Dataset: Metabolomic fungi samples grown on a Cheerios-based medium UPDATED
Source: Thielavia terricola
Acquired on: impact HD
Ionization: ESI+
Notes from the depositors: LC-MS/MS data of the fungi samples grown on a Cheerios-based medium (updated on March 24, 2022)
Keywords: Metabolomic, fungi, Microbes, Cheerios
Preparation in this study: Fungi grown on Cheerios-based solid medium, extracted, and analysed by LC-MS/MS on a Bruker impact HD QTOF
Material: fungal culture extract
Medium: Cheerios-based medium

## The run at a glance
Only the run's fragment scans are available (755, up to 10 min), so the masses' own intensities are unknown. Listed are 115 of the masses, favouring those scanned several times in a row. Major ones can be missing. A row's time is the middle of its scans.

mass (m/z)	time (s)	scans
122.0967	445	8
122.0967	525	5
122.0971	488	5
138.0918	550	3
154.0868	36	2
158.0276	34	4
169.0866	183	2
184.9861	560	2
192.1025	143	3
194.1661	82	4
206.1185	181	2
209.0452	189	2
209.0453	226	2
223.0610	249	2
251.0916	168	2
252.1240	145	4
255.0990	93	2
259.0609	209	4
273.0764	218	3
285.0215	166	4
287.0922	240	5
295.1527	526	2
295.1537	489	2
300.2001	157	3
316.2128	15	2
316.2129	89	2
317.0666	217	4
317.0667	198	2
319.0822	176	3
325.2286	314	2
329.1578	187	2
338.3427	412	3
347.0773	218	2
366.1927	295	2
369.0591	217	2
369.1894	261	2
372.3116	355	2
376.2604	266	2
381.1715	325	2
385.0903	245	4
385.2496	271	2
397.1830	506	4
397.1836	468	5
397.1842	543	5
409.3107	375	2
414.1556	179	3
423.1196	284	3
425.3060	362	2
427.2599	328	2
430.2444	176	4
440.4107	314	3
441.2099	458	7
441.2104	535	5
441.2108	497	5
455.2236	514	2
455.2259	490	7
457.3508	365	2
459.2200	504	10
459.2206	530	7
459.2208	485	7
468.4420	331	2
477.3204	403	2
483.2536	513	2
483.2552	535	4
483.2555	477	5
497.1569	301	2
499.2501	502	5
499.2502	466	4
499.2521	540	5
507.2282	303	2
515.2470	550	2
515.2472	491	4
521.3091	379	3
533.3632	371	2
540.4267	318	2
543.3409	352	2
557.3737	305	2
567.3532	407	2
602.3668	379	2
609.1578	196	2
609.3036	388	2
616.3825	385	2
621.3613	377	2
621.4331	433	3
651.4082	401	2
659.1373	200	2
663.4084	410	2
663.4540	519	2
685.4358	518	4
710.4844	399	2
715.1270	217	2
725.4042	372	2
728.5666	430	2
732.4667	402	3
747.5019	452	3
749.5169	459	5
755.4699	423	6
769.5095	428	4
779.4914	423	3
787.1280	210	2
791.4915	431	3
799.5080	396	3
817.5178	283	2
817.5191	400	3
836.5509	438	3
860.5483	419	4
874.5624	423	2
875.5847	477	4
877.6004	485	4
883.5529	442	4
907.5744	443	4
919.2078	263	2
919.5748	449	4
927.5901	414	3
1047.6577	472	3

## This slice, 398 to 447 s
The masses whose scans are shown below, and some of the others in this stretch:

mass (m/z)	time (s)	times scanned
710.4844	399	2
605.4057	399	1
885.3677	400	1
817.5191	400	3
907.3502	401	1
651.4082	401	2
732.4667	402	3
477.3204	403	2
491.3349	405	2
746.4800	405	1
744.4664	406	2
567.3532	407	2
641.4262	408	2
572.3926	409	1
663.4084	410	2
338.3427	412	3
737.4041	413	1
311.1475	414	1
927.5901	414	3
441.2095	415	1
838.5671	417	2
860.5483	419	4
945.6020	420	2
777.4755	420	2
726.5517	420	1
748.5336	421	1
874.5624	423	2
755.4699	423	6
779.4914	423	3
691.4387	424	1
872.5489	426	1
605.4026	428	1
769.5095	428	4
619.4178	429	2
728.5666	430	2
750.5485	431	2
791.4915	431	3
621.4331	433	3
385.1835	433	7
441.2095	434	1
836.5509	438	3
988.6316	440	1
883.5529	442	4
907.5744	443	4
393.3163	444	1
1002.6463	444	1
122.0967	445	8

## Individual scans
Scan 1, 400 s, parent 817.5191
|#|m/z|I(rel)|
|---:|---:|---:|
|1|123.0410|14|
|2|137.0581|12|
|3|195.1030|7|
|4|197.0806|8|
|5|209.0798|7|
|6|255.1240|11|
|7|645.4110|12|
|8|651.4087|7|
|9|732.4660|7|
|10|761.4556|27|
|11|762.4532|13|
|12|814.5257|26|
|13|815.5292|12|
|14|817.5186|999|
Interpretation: Neutral losses: C4H8 to 761.4556.

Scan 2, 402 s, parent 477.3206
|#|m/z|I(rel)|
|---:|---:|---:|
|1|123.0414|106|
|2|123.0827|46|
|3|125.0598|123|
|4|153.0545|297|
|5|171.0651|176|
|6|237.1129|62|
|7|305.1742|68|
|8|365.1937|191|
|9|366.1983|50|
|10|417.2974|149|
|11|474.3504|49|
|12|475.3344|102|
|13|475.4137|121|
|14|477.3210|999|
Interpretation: Likely formula C26H46O6 ([M+Na]+, ion C26H46NaO6+). This scan alone may not settle the call.
Fragment ions: 125.0598 C7H9O2+; 153.0545 C8H9O3+; 171.0651 C8H11O4+; 237.1129 C13H17O4+; 305.1742 C16H26NaO4+; 477.3210 C26H46NaO6+ precursor

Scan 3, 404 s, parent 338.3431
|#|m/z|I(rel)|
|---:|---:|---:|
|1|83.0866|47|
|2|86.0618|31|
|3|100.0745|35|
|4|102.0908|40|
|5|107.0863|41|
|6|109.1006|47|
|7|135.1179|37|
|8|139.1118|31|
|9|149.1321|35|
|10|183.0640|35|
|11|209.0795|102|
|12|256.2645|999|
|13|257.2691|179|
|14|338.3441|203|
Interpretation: Likely formula C22H43NO ([M+H]+, ion C22H44NO+). Likely class: Fatty Acyls.
Fragment ions: 83.0866 C6H11+; 107.0863 C8H11+; 109.1006 C8H13+; 256.2645 C16H34NO+; 338.3441 C22H44NO+ precursor
Structure candidates for C22H43NO [M+H]+, most likely first: N-cyclohexylhexadecanamide, CCCCCCCCCCCCCCCC(=O)NC1CCCCC1 0.41; not listed 0.59

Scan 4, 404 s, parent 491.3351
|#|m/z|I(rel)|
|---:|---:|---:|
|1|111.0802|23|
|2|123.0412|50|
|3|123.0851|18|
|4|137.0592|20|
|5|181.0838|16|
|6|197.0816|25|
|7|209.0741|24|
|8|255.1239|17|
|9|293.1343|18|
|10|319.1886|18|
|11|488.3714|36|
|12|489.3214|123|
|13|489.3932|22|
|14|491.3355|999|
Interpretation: No confident match or formula.

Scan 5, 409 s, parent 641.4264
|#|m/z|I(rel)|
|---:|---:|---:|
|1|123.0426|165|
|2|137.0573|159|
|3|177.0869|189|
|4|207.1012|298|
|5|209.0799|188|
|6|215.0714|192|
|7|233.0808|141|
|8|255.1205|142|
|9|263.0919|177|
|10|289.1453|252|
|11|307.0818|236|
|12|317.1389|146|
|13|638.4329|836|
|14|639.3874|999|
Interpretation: Ion formula probably C35H61O10+. This ion alone may not settle the call.

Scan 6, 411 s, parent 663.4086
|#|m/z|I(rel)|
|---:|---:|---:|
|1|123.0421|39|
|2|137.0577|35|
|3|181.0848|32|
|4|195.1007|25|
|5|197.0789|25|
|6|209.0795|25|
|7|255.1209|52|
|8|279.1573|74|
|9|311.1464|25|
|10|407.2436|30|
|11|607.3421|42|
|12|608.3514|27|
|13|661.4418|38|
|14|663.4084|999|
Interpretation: Likely formula C35H60O10 ([M+Na]+, ion C35H60NaO10+). This scan alone may not settle the call.
Fragment ions: 137.0577 C6H10NaO2+; 181.0848 C8H14NaO3+; 195.1007 C9H16NaO3+; 197.0789 C8H14NaO4+; 209.0795 C9H14NaO4+; 255.1209 C11H20NaO5+; 279.1573 C14H24NaO4+; 407.2436 C23H35O6+; 663.4084 C35H60NaO10+ precursor

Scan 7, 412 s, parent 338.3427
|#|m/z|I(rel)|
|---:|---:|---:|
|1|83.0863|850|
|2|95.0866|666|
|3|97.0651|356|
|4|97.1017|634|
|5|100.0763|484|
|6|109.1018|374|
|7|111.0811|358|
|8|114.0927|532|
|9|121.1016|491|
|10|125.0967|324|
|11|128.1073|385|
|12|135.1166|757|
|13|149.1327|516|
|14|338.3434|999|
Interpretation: Likely formula C22H43NO ([M+H]+, ion C22H44NO+). Likely class: Fatty Acyls.
Fragment ions: 83.0863 C6H11+; 95.0866 C7H11+; 97.0651 C6H9O+; 97.1017 C7H13+; 100.0763 C5H10NO+; 109.1018 C8H13+; 111.0811 C7H11O+; 114.0927 C6H12NO+; 121.1016 C9H13+; 125.0967 C8H13O+; 128.1073 C7H14NO+; 135.1166 C10H15+; 149.1327 C11H17+; 338.3434 C22H44NO+ precursor

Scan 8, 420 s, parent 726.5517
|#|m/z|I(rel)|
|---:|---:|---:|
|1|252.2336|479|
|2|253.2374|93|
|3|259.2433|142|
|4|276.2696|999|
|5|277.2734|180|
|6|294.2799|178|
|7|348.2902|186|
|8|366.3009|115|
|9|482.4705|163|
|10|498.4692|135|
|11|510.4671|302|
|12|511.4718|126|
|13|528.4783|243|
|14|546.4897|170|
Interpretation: Lipid HexCer 35:3;O3 (C41H75NO9, [M+H]+); chains and positions are not fixed.
Fragment ions: 252.2336 C16H30NO+; 259.2433 C19H31+; 276.2696 C19H34N+; 294.2799 C19H36NO+; 348.2902 C22H38NO2+; 366.3009 C22H40NO3+; 498.4692 C34H60NO+; 528.4783 C35H62NO2+; 546.4897 C35H64NO3+

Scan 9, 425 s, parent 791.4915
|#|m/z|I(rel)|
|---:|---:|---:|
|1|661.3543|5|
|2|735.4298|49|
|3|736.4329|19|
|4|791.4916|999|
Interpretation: Ion formula probably C42H72NaO12+. This scan alone may not settle the call.
Fragment ions: 735.4298 C38H64NaO12+; 791.4916 C42H72NaO12+ precursor

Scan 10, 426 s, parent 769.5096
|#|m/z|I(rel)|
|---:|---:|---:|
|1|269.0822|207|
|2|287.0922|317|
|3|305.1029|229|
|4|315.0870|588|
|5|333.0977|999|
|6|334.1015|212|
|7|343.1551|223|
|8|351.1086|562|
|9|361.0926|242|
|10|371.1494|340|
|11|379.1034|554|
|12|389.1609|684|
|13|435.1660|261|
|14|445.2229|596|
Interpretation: Ion formula probably C42H73O12+. This ion alone may not settle the call.
Fragment ions: 269.0822 C16H13O4+; 287.0922 C16H15O5+; 305.1029 C16H17O6+; 315.0870 C17H15O6+; 333.0977 C17H17O7+; 343.1551 C20H23O5+; 351.1086 C17H19O8+; 361.0926 C18H17O8+; 371.1494 C21H23O6+; 379.1034 C18H19O9+; 389.1609 C21H25O7+

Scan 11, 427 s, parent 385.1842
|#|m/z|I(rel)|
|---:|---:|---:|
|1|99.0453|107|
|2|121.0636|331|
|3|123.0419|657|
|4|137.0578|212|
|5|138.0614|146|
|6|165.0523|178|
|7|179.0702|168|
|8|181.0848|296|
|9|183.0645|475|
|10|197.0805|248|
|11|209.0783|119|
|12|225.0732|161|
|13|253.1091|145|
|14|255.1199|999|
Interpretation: Ion formula probably C17H30NaO8+.

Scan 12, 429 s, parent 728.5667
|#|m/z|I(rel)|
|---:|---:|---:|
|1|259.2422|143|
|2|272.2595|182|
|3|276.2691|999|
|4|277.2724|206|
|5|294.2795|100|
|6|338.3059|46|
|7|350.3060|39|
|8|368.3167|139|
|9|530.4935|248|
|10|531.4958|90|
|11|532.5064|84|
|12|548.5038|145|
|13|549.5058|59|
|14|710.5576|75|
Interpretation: Lipid HexCer 35:2;O3 (C41H77NO9, [M+H]+); chains and positions are not fixed.
Fragment ions: 259.2422 C19H31+; 272.2595 C16H34NO2+; 276.2691 C19H34N+; 294.2795 C19H36NO+; 338.3059 C21H40NO2+; 368.3167 C22H42NO3+; 710.5576 C41H76NO8+

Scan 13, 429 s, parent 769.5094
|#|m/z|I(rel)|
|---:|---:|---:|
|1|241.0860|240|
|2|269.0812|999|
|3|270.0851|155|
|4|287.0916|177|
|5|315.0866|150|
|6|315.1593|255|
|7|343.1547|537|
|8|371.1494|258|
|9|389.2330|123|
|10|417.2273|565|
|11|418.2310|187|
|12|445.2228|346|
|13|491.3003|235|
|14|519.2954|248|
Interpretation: Ion formula probably C42H73O12+. This ion alone may not settle the call.
Fragment ions: 241.0860 C15H13O3+; 269.0812 C16H13O4+; 287.0916 C16H15O5+; 315.0866 C17H15O6+; 343.1547 C20H23O5+; 371.1494 C21H23O6+; 389.2330 C23H33O5+

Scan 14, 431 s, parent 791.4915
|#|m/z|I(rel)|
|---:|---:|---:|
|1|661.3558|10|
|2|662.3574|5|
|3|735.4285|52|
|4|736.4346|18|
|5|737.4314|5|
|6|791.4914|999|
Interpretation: Ion formula probably C42H72NaO12+. This scan alone may not settle the call.

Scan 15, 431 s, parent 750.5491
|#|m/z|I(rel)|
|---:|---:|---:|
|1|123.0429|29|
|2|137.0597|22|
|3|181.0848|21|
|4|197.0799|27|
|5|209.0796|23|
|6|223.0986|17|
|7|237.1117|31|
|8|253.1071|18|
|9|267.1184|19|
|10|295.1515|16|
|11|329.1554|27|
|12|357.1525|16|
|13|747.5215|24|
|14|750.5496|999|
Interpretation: Comes out with scan 12, and the two masses fit one molecule, C41H77NO9, as [M+H]+ there and [M+Na]+ here. The ion is then C41H77NNaO9+.

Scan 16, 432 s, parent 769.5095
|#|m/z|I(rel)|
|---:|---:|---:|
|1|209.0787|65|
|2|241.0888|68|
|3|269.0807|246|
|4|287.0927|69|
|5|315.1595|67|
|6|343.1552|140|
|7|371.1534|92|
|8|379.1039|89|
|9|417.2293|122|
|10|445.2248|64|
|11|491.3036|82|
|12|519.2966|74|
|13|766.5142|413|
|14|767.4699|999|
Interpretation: Ion formula probably C42H73O12+. This ion alone may not settle the call. Much of the strong signal is not assigned to this ion.

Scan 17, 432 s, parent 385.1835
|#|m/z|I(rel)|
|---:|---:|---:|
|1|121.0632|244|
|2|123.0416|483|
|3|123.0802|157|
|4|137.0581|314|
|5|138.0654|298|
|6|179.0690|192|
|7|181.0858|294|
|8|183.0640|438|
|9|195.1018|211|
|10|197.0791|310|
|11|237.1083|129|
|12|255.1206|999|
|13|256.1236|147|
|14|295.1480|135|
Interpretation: Ion formula probably C17H30NaO8+.
Fragment ions: 121.0632 C6H10NaO+; 123.0802 C8H11O+; 137.0581 C6H10NaO2+; 179.0690 C8H12NaO3+; 181.0858 C10H13O3+; 183.0640 C7H12NaO4+; 195.1018 C11H15O3+; 197.0791 C8H14NaO4+; 255.1206 C11H20NaO5+

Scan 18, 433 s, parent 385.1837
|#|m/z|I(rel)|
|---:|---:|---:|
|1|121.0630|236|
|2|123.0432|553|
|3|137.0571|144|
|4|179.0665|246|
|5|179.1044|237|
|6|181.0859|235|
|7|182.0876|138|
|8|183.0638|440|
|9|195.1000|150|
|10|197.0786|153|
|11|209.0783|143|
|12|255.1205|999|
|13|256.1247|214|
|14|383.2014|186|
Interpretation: Ion formula probably C17H30NaO8+.
Fragment ions: 121.0630 C6H10NaO+; 137.0571 C6H10NaO2+; 179.1044 C9H16NaO2+; 181.0859 C10H13O3+; 183.0638 C7H12NaO4+; 195.1000 C9H16NaO3+; 197.0786 C8H14NaO4+; 209.0783 C9H14NaO4+; 255.1205 C11H20NaO5+

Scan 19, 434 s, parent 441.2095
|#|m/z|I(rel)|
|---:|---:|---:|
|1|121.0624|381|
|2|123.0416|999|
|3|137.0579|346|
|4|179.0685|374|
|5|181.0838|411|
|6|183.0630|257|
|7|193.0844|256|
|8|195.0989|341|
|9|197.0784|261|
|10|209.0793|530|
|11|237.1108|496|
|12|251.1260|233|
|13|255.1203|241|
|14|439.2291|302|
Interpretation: Likely formula C20H34O9 ([M+Na]+, ion C20H34NaO9+). This scan alone may not settle the call.
Fragment ions: 121.0624 C6H10NaO+; 137.0579 C6H10NaO2+; 179.0685 C8H12NaO3+; 181.0838 C8H14NaO3+; 183.0630 C7H12NaO4+; 193.0844 C9H14NaO3+; 195.0989 C9H16NaO3+; 197.0784 C8H14NaO4+; 209.0793 C9H14NaO4+; 237.1108 C11H18NaO4+; 251.1260 C12H20NaO4+

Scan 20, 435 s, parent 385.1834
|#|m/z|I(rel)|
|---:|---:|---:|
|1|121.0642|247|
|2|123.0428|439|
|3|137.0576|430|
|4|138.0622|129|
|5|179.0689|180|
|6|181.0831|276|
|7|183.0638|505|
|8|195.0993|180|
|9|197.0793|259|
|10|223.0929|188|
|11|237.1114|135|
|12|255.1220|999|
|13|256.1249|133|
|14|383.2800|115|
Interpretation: Ion formula probably C17H30NaO8+.
Fragment ions: 137.0576 C6H10NaO2+; 179.0689 C8H12NaO3+; 183.0638 C7H12NaO4+; 195.0993 C9H16NaO3+; 197.0793 C8H14NaO4+; 237.1114 C11H18NaO4+; 255.1220 C11H20NaO5+

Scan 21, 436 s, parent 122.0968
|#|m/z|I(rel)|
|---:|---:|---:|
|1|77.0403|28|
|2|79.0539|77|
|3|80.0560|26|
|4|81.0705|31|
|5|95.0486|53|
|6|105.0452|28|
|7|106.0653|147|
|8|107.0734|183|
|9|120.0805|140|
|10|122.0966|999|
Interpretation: Likely formula C8H11N ([M+H]+, ion C8H12N+).
Fragment ions: 79.0539 C6H7+; 81.0705 C6H9+; 106.0653 C7H8N+; 107.0734 C7H9N+•; 122.0966 C8H12N+ precursor
Structure candidates for C8H11N [M+H]+, most likely first: 2,4,6-Trimethylpyridine, Cc1cc(C)nc(C)c1 0.21; 3,5-Xylidine, Cc1cc(C)cc(N)c1 0.04; 2,3-Xylidine, Cc1cccc(N)c1C 0.03; 2,4-Dimethylaniline, Cc1ccc(N)c(C)c1 0.03; not listed 0.69

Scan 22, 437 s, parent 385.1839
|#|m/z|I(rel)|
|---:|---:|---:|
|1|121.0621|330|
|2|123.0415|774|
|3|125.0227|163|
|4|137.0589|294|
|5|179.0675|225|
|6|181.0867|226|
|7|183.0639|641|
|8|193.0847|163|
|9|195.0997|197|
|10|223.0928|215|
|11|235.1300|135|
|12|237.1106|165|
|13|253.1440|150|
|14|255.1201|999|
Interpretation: Ion formula probably C17H30NaO8+.
Fragment ions: 121.0621 C6H10NaO+; 181.0867 C10H13O3+; 183.0639 C7H12NaO4+; 193.0847 C9H14NaO3+; 195.0997 C9H16NaO3+; 237.1106 C11H18NaO4+; 253.1440 C14H21O4+

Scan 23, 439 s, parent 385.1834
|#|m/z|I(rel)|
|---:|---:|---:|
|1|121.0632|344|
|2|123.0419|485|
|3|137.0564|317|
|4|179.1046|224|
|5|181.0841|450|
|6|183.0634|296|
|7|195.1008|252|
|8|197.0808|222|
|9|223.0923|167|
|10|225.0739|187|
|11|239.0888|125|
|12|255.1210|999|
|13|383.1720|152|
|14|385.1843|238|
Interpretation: Ion formula probably C17H30NaO8+.
Fragment ions: 121.0632 C6H10NaO+; 179.1046 C9H16NaO2+; 181.0841 C8H14NaO3+; 183.0634 C7H12NaO4+; 195.1008 C9H16NaO3+; 197.0808 C10H13O4+; 225.0739 C9H14NaO5+; 255.1210 C11H20NaO5+; 385.1843 C17H30NaO8+ precursor

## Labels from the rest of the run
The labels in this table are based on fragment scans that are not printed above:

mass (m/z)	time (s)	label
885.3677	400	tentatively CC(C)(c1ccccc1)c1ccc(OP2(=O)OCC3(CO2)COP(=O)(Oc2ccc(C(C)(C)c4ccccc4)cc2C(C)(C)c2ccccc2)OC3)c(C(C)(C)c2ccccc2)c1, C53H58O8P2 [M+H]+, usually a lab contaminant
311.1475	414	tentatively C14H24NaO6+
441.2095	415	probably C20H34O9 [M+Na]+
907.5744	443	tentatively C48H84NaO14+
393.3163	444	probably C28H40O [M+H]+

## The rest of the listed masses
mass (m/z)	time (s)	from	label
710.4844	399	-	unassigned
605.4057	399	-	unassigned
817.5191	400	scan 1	unassigned
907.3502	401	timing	probably [M+Na]+ of the molecule that gives 885.3677 (C53H58O8P2), usually a lab contaminant
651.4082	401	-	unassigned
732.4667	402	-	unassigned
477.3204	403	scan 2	probably C26H46O6 [M+Na]+
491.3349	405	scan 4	unassigned
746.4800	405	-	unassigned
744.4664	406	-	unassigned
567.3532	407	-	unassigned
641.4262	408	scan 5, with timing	probably [M+H]+ of the molecule that gives 663.4084 (C35H60O10)
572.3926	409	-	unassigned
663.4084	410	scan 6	probably C35H60O10 [M+Na]+
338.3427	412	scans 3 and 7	probably C22H43NO [M+H]+
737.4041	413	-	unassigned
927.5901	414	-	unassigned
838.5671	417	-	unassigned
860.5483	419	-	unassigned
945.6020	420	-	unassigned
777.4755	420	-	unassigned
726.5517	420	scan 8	HexCer 35:3;O3, C41H75NO9 [M+H]+
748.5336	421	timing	probably [M+Na]+ of the molecule that gives 726.5517 (HexCer 35:3;O3)
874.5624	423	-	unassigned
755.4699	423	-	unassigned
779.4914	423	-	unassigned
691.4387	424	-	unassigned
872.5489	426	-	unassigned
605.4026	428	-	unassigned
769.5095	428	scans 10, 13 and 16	tentatively C42H73O12+
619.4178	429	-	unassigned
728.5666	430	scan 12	HexCer 35:2;O3, C41H77NO9 [M+H]+
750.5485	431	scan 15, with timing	probably [M+Na]+ of the molecule that gives 728.5666 (HexCer 35:2;O3)
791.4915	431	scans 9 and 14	tentatively C42H72NaO12+
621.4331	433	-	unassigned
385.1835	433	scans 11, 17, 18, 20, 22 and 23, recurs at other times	tentatively C17H30NaO8+ (perhaps background, or a peak's tail)
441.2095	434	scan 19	probably C20H34O9 [M+Na]+
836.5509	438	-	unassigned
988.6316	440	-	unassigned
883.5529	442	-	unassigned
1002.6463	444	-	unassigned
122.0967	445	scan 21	probably C8H11N [M+H]+

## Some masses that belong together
- At 400 s, 2 masses probably come from one molecule, tentatively CC(C)(c1ccccc1)c1ccc(OP2(=O)OCC3(CO2)COP(=O)(Oc2ccc(C(C)(C)c4ccccc4)cc2C(C)(C)c2ccccc2)OC3)c(C(C)(C)c2ccccc2)c1 (C53H58O8P2), usually a lab contaminant: 885.3677 [M+H]+ and 907.3502 [M+Na]+.
- At 410 s, 2 masses probably come from one molecule, C35H60O10: 663.4084 [M+Na]+ and 641.4262 [M+H]+.
- At 420 s, 2 masses probably come from one molecule, HexCer 35:3;O3 (C41H75NO9): 726.5517 [M+H]+ and 748.5336 [M+Na]+.
- At 430 s, 2 masses probably come from one molecule, HexCer 35:2;O3 (C41H77NO9): 728.5666 [M+H]+ and 750.5485 [M+Na]+.